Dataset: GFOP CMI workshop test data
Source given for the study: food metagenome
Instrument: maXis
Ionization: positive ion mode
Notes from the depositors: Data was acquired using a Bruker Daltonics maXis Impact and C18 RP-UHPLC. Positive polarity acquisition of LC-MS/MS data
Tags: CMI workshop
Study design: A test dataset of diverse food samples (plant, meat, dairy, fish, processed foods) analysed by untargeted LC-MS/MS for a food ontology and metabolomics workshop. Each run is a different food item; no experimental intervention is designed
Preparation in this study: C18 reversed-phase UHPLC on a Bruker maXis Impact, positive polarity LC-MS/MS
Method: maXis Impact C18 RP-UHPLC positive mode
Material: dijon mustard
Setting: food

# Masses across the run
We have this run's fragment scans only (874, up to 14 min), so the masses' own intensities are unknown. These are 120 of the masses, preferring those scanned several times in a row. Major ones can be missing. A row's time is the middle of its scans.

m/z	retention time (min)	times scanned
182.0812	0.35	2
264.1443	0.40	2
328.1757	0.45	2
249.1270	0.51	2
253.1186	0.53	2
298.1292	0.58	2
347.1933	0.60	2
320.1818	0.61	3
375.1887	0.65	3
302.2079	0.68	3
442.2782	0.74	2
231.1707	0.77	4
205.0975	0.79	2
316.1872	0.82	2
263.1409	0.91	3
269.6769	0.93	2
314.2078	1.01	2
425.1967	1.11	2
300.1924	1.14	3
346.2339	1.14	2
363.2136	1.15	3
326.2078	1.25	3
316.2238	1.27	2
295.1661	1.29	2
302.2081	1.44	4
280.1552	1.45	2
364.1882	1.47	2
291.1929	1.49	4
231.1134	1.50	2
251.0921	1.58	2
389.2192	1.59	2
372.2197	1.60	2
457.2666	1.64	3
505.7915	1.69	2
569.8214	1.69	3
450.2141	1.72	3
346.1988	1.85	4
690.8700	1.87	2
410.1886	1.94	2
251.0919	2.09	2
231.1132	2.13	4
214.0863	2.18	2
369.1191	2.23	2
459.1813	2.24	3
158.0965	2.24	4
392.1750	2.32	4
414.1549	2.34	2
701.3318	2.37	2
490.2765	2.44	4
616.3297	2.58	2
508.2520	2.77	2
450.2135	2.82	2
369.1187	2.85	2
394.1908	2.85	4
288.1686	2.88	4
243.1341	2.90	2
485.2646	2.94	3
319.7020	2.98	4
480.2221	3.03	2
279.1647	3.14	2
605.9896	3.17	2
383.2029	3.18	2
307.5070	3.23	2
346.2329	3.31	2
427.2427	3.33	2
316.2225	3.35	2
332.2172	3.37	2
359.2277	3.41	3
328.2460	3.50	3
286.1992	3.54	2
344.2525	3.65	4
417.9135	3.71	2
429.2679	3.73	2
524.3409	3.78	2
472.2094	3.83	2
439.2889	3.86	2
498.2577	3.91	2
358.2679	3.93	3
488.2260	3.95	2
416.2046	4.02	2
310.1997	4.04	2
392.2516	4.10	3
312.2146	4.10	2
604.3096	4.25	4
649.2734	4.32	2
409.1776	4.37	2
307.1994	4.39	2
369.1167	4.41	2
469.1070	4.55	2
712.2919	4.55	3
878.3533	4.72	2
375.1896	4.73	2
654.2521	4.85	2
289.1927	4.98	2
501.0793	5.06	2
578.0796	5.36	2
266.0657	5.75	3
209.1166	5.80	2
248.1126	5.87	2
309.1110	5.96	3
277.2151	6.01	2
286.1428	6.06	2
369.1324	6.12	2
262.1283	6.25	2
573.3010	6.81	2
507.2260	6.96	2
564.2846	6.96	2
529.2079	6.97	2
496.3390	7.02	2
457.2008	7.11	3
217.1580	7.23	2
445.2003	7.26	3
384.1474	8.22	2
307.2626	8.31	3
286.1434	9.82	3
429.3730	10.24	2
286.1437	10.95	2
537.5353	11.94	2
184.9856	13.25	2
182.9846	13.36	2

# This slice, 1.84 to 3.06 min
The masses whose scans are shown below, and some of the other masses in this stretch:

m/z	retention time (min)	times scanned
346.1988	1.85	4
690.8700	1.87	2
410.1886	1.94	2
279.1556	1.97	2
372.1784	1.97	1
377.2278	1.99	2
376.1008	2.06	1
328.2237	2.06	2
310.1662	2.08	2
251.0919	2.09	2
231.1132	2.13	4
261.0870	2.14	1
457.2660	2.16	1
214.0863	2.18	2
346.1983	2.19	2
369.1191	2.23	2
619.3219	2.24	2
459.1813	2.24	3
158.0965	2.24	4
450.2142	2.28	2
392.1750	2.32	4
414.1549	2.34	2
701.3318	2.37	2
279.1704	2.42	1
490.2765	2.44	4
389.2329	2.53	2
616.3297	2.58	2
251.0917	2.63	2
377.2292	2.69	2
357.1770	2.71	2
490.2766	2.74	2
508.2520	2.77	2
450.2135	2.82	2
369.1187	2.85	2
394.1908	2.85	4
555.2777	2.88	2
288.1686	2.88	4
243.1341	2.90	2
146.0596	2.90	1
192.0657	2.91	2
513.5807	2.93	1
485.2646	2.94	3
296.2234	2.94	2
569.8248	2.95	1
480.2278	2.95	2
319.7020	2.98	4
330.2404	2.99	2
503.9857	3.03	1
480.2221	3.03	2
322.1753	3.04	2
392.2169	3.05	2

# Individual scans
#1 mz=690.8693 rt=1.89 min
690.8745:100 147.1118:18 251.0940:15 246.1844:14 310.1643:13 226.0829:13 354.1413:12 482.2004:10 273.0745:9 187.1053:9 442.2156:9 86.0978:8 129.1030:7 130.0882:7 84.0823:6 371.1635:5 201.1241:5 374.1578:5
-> By mass alone: 86.0978 C5H12N+, 84.0823 C5H10N+. No confident formula. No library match.

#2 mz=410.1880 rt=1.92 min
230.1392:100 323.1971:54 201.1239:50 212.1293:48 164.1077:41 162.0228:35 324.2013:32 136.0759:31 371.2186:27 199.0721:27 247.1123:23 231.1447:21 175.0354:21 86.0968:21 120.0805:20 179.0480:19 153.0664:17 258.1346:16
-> By mass alone: 86.0968 C5H12N+. No confident formula. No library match.

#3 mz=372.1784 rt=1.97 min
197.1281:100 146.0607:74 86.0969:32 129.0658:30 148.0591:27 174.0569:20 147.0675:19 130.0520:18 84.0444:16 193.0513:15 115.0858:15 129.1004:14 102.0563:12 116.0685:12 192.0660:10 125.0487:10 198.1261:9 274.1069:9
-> By mass alone: 116.0685 C5H10NO2+, 115.0858 C5H11N2O+, 102.0563 C4H8NO2+, 86.0969 C5H12N+. No confident formula. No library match.

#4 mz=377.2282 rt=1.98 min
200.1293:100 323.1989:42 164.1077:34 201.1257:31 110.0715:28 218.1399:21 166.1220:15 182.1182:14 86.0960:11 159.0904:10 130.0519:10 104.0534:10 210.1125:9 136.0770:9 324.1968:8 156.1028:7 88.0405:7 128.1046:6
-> Likely formula C17H32N2O7 ([M+H]+, ion C17H33N2O7+). (p = 0.79).
Peak assignments: m/z 86.0960 C5H12N+; m/z 88.0405 C3H6NO2+; m/z 136.0770 C8H10NO+; m/z 156.1028 C8H14NO2+; m/z 159.0904 C10H11N2+; m/z 164.1077 C10H14NO+; m/z 166.1220 C10H16NO+; m/z 182.1182 C10H16NO2+; m/z 200.1293 C10H18NO3+; m/z 201.1257 C14H17O+; m/z 218.1399 C10H20NO4+; m/z 323.1989 C17H27N2O4+

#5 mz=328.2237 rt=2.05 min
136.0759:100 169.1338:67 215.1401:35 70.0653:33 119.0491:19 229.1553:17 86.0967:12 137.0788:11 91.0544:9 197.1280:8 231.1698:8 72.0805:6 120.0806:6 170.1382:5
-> [M+H]+ of C16H29N3O4; a weak lead is Ile-Pro-Val, CCC(C)C(N)C(=O)N1CCCC1C(=O)NC(C(=O)O)C(C)C or something close to it. (p = 0.52).
Peak assignments: m/z 70.0653 C4H8N+; m/z 72.0805 C4H10N+; m/z 86.0967 C5H12N+; m/z 91.0544 C7H7+; m/z 119.0491 C8H7O+; m/z 120.0806 C8H10N+; m/z 136.0759 C8H10NO+; m/z 169.1338 C9H17N2O+; m/z 197.1280 C10H17N2O2+; m/z 229.1553 C11H21N2O3+; m/z 231.1698 C11H23N2O3+

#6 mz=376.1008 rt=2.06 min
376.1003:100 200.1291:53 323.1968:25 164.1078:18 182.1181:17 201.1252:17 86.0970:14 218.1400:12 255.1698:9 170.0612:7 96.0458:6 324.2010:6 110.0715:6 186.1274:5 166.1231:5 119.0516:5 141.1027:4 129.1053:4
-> By mass alone: 96.0458 C5H6NO+, 86.0970 C5H12N+. No confident formula. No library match.

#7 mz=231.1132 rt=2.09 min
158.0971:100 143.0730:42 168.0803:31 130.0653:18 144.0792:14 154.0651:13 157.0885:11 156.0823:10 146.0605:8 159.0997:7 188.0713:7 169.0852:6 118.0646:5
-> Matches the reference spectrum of Tetrahydroharman-3-carboxylic acid. Formula C13H14N2O2, ion [M+H]+, structure CC1NC(C(=O)O)Cc2c1[nH]c1ccccc21. Stereochemistry is not determined. Belongs to Alkaloids and derivatives > Harmala alkaloids.
Peak assignments: m/z 118.0646 C8H8N+; m/z 130.0653 C9H8N+ indolylmethyl (quinolinium); m/z 146.0605 C9H8NO+; m/z 154.0651 C11H8N+; m/z 156.0823 C11H10N+; m/z 158.0971 C11H12N+; m/z 168.0803 C12H10N+; m/z 188.0713 C11H10NO2+

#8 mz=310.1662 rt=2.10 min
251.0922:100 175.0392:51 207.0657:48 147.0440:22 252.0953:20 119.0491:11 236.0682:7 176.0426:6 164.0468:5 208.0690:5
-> C16H24NO5, seen as [M]+. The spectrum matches Sinapine, Oc1c(OC)cc(C=CC(=O)OCC[N+](C)(C)C)cc1OC (MSI level 2). No standard was run, so an isomer is possible. Compound class: Phenylpropanoids and polyketides / Cinnamic acids and derivatives.
Peak assignments: m/z 119.0491 C8H7O+; m/z 147.0440 C9H7O2+ coumaroyl acylium; m/z 207.0657 C11H11O4+; m/z 251.0922 C13H15O5+

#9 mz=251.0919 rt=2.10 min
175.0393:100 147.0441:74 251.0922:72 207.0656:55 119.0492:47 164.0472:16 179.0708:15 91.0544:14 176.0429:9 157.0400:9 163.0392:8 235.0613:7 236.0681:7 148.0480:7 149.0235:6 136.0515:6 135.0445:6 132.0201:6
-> Ion formula C13H15O5+; adduct and structure open. (p = 1.00). Likely class: Cinnamic acids and derivatives.
Peak assignments: m/z 91.0544 C7H7+; m/z 119.0492 C8H7O+; m/z 135.0445 C8H7O2+; m/z 147.0441 C9H7O2+; m/z 149.0235 C8H5O3+; m/z 163.0392 C9H7O3+; m/z 175.0393 C10H7O3+; m/z 179.0708 C10H11O3+; m/z 207.0656 C11H11O4+; m/z 235.0613 C12H11O5+; m/z 251.0922 C13H15O5+ (precursor)

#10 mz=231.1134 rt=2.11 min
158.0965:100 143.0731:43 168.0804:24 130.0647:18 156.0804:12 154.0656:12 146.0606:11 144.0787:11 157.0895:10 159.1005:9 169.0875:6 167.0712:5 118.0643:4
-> Tetrahydroharman-3-carboxylic acid, C13H14N2O2, [M+H]+, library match (level 2). SMILES CC1NC(C(=O)O)Cc2c1[nH]c1ccccc21. Compound class: Alkaloids and derivatives > Harmala alkaloids.
Peak assignments: m/z 118.0643 C8H8N+; m/z 130.0647 C9H8N+ indolylmethyl (quinolinium); m/z 146.0606 C9H8NO+; m/z 154.0656 C11H8N+; m/z 156.0804 C11H10N+; m/z 158.0965 C11H12N+; m/z 168.0804 C12H10N+

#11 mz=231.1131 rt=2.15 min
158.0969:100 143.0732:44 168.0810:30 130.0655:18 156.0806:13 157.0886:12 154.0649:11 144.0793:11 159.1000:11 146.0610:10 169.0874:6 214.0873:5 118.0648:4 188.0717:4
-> Neutral formula C13H14N2O2 ([M+H]+); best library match Tetrahydroharman-3-carboxylic acid, SMILES CC1NC(C(=O)O)Cc2c1[nH]c1ccccc21. Regioisomers cannot be ruled out by MS2. Belongs to Harmala alkaloids.
Peak assignments: m/z 118.0648 C8H8N+; m/z 130.0655 C9H8N+ indolylmethyl (quinolinium); m/z 146.0610 C9H8NO+; m/z 154.0649 C11H8N+; m/z 156.0806 C11H10N+; m/z 158.0969 C11H12N+; m/z 168.0810 C12H10N+; m/z 188.0717 C11H10NO2+; m/z 214.0873 C13H12NO2+

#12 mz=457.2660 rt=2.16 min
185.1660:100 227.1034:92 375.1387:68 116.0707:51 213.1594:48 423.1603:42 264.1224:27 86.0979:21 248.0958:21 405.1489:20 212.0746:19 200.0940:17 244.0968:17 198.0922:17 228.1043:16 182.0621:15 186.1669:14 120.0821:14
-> By mass alone: 116.0707 C5H10NO2+, 86.0979 C5H12N+. No confident formula. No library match.

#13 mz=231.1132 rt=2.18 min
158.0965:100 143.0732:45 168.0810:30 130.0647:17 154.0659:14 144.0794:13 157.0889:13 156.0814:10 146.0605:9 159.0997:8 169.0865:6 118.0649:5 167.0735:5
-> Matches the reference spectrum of Tetrahydroharman-3-carboxylic acid. Formula C13H14N2O2, ion [M+H]+, structure CC1NC(C(=O)O)Cc2c1[nH]c1ccccc21. Stereochemistry is not determined. Belongs to Harmala alkaloids.
Peak assignments: m/z 118.0649 C8H8N+; m/z 130.0647 C9H8N+ indolylmethyl (quinolinium); m/z 146.0605 C9H8NO+; m/z 154.0659 C11H8N+; m/z 156.0814 C11H10N+; m/z 158.0965 C11H12N+; m/z 168.0810 C12H10N+

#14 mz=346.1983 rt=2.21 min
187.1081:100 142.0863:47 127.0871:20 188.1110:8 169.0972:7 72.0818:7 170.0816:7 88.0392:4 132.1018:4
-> [M+H]+ of C15H27N3O6; a weak lead is Asp-Val-Leu, CC(C)CC(NC(=O)C(NC(=O)C(N)CC(=O)O)C(C)C)C(=O)O or something close to it. (p = 0.51). Likely class: Polypeptides.
Possible structures for C15H27N3O6 [M+H]+ (probability): Asp-Val-Leu, CC(C)CC(NC(=O)C(NC(=O)C(N)CC(=O)O)C(C)C)C(=O)O, p=0.09; Asp-Val-Ile, CCC(C)C(NC(=O)C(NC(=O)C(N)CC(=O)O)C(C)C)C(=O)O, p=0.08; other, p=0.83
Peak assignments: m/z 72.0818 C4H10N+; m/z 88.0392 C3H6NO2+; m/z 127.0871 C6H11N2O+; m/z 132.1018 C6H14NO2+; m/z 142.0863 C7H12NO2+; m/z 169.0972 C8H13N2O2+; m/z 170.0816 C8H12NO3+; m/z 187.1081 C8H15N2O3+

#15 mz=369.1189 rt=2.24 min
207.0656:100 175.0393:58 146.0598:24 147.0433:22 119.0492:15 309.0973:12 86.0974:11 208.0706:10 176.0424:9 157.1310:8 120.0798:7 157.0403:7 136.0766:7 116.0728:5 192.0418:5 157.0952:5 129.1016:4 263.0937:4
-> Precursor loses C2H4O2 to 309.0973, C6H10O5 to 207.0656. By mass alone: 86.0974 C5H12N+. Formula candidates: C18H17N4O5+ 0.17. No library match.

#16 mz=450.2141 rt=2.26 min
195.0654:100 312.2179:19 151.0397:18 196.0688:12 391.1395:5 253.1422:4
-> Likely formula C23H32NO8 ([M]+, ion C23H32NO8+). (p = 0.83). Likely class: Benzene and substituted derivatives.
Possible structures for C23H32NO8 [M]+ (probability): COc1cc(C(O)C(CO)Oc2ccc(C(=O)OCC[N+](C)(C)C)cc2OC)ccc1O (in silico), p=0.20; other, p=0.80
Peak assignments: m/z 151.0397 C8H7O3+; m/z 195.0654 C10H11O4+; m/z 253.1422 C14H21O4+; m/z 391.1395 C20H23O8+

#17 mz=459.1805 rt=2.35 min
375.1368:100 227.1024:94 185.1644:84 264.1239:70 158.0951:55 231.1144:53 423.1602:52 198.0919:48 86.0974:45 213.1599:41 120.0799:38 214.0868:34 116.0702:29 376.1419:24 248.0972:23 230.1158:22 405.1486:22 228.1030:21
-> Precursor loses 2 H2O to 423.1602, 3 H2O to 405.1486. By mass alone: 116.0702 C5H10NO2+, 86.0974 C5H12N+. No confident formula. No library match.

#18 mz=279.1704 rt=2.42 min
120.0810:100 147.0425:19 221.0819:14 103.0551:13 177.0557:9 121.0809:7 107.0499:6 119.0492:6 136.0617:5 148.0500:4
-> [M+H]+ of C15H22N2O3; a weak lead is 2-[[(2S)-2-amino-3-phenylpropanoyl]amino]hexanoic acid, CCCCC(NC(=O)C(N)Cc1ccccc1)C(=O)O or something close to it. (p = 0.52). Likely class: Carboxylic acids and derivatives.
Peak assignments: m/z 103.0551 C8H7+; m/z 107.0499 C7H7O+; m/z 119.0492 C8H7O+; m/z 120.0810 C8H10N+; m/z 147.0425 C9H7O2+; m/z 177.0557 C10H9O3+

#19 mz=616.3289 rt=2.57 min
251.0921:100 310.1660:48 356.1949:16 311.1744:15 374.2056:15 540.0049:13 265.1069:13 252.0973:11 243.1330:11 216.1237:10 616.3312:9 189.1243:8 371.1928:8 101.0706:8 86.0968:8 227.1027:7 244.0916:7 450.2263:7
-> By mass alone: 101.0706 C4H9N2O+, 86.0968 C5H12N+. No confident formula. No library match.

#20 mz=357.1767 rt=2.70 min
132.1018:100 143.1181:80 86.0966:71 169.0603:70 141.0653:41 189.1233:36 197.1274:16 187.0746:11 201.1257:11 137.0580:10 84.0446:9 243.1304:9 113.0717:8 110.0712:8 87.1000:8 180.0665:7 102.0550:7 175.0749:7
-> Likely formula C15H24N4O6 ([M+H]+, ion C15H25N4O6+). (p = 0.81).
Peak assignments: m/z 84.0446 C4H6NO+; m/z 86.0966 C5H12N+; m/z 102.0550 C4H8NO2+; m/z 110.0712 C5H8N3+; m/z 113.0717 C5H9N2O+; m/z 132.1018 C6H14NO2+; m/z 141.0653 C6H9N2O2+; m/z 143.1181 C7H15N2O+; m/z 169.0603 C7H9N2O3+; m/z 175.0749 C11H11O2+; m/z 180.0665 C9H10NO3+; m/z 187.0746 C12H11O2+; m/z 189.1233 C8H17N2O3+; m/z 197.1274 C10H17N2O2+; m/z 243.1304 C6H19N4O6+

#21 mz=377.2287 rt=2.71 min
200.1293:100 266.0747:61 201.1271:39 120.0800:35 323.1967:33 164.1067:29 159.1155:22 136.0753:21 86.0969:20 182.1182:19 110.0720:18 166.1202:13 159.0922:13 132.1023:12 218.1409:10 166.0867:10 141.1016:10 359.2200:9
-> Likely formula C17H32N2O7 ([M+H]+, ion C17H33N2O7+). This scan alone may not settle the call. (p = 0.76).
Peak assignments: m/z 86.0969 C5H12N+; m/z 120.0800 C8H10N+; m/z 132.1023 C6H14NO2+; m/z 136.0753 C8H10NO+; m/z 141.1016 C7H13N2O+; m/z 159.0922 C10H11N2+; m/z 159.1155 C12H15+; m/z 164.1067 C10H14NO+; m/z 166.0867 C9H12NO2+; m/z 182.1182 C10H16NO2+; m/z 200.1293 C10H18NO3+; m/z 201.1271 C14H17O+; m/z 323.1967 C17H27N2O4+; m/z 359.2200 C17H31N2O6+

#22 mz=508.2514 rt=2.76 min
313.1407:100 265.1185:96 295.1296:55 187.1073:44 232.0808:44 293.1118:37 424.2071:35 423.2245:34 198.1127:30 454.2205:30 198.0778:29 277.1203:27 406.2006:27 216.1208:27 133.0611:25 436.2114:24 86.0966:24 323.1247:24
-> Precursor loses 3 H2O to 454.2205. By mass alone: 86.0966 C5H12N+. No confident formula. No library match.

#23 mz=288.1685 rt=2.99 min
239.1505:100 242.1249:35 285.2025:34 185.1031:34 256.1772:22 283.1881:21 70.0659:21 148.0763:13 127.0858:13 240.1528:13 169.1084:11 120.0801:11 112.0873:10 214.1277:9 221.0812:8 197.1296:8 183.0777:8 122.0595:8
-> Precursor loses C2H6O to 242.1249. By mass alone: 70.0659 C4H8N+. No confident formula. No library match.

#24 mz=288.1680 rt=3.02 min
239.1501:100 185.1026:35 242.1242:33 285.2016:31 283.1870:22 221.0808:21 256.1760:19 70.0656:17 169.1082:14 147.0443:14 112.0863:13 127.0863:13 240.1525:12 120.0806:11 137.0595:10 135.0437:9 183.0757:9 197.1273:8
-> Precursor loses C2H6O to 242.1242. By mass alone: 70.0656 C4H8N+. No confident formula. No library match.

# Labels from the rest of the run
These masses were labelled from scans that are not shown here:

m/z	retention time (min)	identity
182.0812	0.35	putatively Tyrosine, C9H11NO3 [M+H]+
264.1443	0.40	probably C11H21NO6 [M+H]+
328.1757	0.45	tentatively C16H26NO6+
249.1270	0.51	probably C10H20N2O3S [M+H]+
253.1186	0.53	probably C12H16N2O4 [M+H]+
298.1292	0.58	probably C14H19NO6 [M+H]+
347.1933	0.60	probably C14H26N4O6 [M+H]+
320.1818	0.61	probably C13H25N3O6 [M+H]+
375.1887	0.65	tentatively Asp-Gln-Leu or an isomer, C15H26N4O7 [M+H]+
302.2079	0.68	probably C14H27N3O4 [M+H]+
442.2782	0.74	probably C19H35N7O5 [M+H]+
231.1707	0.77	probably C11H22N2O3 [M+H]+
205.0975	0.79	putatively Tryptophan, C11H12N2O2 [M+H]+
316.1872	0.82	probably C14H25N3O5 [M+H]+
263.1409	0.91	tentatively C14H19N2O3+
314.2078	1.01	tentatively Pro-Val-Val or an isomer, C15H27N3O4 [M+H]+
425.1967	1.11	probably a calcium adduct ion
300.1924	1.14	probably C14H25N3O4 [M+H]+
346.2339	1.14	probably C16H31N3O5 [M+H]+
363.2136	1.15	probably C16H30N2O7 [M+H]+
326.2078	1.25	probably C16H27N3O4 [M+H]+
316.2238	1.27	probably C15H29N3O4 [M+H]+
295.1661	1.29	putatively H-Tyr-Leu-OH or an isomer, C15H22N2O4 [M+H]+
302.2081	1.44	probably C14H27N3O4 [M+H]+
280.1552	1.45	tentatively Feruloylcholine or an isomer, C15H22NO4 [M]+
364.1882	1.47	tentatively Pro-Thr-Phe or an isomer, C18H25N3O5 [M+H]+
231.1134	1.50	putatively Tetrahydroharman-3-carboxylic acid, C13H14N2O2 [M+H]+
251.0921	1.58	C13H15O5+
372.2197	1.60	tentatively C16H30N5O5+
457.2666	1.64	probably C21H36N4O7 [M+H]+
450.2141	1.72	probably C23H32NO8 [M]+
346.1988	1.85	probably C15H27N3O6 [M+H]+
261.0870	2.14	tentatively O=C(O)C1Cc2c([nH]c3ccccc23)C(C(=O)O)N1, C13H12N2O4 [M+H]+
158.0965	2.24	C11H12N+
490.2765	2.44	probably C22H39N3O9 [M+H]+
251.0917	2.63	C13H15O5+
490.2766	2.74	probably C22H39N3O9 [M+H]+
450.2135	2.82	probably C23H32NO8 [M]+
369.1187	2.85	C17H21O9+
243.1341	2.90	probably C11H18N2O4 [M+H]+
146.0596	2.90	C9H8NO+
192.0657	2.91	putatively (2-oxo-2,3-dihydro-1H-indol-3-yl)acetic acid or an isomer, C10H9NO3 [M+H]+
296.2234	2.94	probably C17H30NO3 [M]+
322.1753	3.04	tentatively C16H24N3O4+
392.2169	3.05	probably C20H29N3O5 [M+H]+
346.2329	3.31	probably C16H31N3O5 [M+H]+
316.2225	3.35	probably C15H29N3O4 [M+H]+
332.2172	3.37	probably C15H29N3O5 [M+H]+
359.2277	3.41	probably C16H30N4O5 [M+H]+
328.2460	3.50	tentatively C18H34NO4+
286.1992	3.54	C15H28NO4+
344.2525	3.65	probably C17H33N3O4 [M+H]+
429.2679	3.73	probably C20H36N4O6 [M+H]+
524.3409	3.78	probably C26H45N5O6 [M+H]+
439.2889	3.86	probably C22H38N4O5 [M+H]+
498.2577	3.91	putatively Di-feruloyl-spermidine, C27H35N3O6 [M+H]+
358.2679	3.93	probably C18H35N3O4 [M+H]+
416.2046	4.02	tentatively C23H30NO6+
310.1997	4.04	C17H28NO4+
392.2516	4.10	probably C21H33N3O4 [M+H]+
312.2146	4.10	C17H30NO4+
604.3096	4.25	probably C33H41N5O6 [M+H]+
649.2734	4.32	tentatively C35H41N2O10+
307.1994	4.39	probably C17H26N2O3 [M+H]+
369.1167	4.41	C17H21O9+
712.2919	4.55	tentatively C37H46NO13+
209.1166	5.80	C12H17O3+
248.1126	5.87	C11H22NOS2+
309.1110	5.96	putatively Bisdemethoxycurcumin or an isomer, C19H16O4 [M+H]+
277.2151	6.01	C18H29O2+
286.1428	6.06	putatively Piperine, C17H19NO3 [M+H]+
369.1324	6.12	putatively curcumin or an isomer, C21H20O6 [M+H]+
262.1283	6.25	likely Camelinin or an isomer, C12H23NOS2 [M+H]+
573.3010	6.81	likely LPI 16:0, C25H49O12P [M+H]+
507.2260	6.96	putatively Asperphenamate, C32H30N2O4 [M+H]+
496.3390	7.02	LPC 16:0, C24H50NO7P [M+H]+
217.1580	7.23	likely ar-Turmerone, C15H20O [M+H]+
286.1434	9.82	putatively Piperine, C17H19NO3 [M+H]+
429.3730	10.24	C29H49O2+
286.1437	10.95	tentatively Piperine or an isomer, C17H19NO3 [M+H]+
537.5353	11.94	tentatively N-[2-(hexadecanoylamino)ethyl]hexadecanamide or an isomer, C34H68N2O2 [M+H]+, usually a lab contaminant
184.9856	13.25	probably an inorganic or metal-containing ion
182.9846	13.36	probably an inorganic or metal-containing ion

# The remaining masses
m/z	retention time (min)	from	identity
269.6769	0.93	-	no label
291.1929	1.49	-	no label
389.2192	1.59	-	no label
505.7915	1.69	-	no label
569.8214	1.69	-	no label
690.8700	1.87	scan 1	no label
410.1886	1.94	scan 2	no label
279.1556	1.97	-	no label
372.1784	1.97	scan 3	no label
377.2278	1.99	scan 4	probably C17H32N2O7 [M+H]+
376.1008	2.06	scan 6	no label
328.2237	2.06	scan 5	tentatively Ile-Pro-Val or an isomer, C16H29N3O4 [M+H]+
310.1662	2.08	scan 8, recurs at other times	putatively Sinapine, C16H24NO5 [M]+ (perhaps background, or a peak's tail)
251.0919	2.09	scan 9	C13H15O5+
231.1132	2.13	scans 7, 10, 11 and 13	putatively Tetrahydroharman-3-carboxylic acid, C13H14N2O2 [M+H]+
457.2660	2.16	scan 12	no label
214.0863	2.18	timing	probably [M+H-NH3]+ of the molecule that gives 231.1132 (putatively Tetrahydroharman-3-carboxylic acid)
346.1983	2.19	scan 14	tentatively Asp-Val-Leu or an isomer, C15H27N3O6 [M+H]+
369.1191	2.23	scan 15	no label
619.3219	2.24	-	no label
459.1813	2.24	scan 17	no label
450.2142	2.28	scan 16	probably C23H32NO8 [M]+
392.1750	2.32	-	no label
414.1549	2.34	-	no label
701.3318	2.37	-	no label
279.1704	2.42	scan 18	tentatively 2-[[(2S)-2-amino-3-phenylpropanoyl]amino]hexanoic acid or an isomer, C15H22N2O3 [M+H]+
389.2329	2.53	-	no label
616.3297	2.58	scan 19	no label
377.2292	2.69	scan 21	probably C17H32N2O7 [M+H]+
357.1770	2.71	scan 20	probably C15H24N4O6 [M+H]+
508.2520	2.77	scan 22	no label
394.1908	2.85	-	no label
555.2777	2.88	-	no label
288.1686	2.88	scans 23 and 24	no label
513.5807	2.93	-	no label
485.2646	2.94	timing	probably [2M+H]+ of the molecule that gives 243.1341 (C11H18N2O4)
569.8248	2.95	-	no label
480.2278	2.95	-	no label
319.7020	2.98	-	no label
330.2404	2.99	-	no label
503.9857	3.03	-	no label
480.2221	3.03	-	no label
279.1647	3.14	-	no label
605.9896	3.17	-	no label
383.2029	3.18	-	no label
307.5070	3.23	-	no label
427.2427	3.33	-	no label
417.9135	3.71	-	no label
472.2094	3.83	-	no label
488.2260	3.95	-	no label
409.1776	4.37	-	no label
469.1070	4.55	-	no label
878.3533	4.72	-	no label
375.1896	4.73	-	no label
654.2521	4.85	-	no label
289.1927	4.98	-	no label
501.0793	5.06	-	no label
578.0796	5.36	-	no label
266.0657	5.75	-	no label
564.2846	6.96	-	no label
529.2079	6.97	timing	probably [M+Na]+ of the molecule that gives 507.2260 (putatively Asperphenamate)
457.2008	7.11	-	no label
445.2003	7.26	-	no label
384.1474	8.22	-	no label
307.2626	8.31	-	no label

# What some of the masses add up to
- At 2.13 min, 2 masses probably come from one molecule, putatively Tetrahydroharman-3-carboxylic acid (C13H14N2O2): 231.1132 [M+H]+ and 214.0863 [M+H-NH3]+.
- At 2.90 min, 2 masses probably come from one molecule, C11H18N2O4: 243.1341 [M+H]+ and 485.2646 [2M+H]+.
- At 6.96 min, 2 masses probably come from one molecule, putatively Asperphenamate (C32H30N2O4): 507.2260 [M+H]+ and 529.2079 [M+Na]+.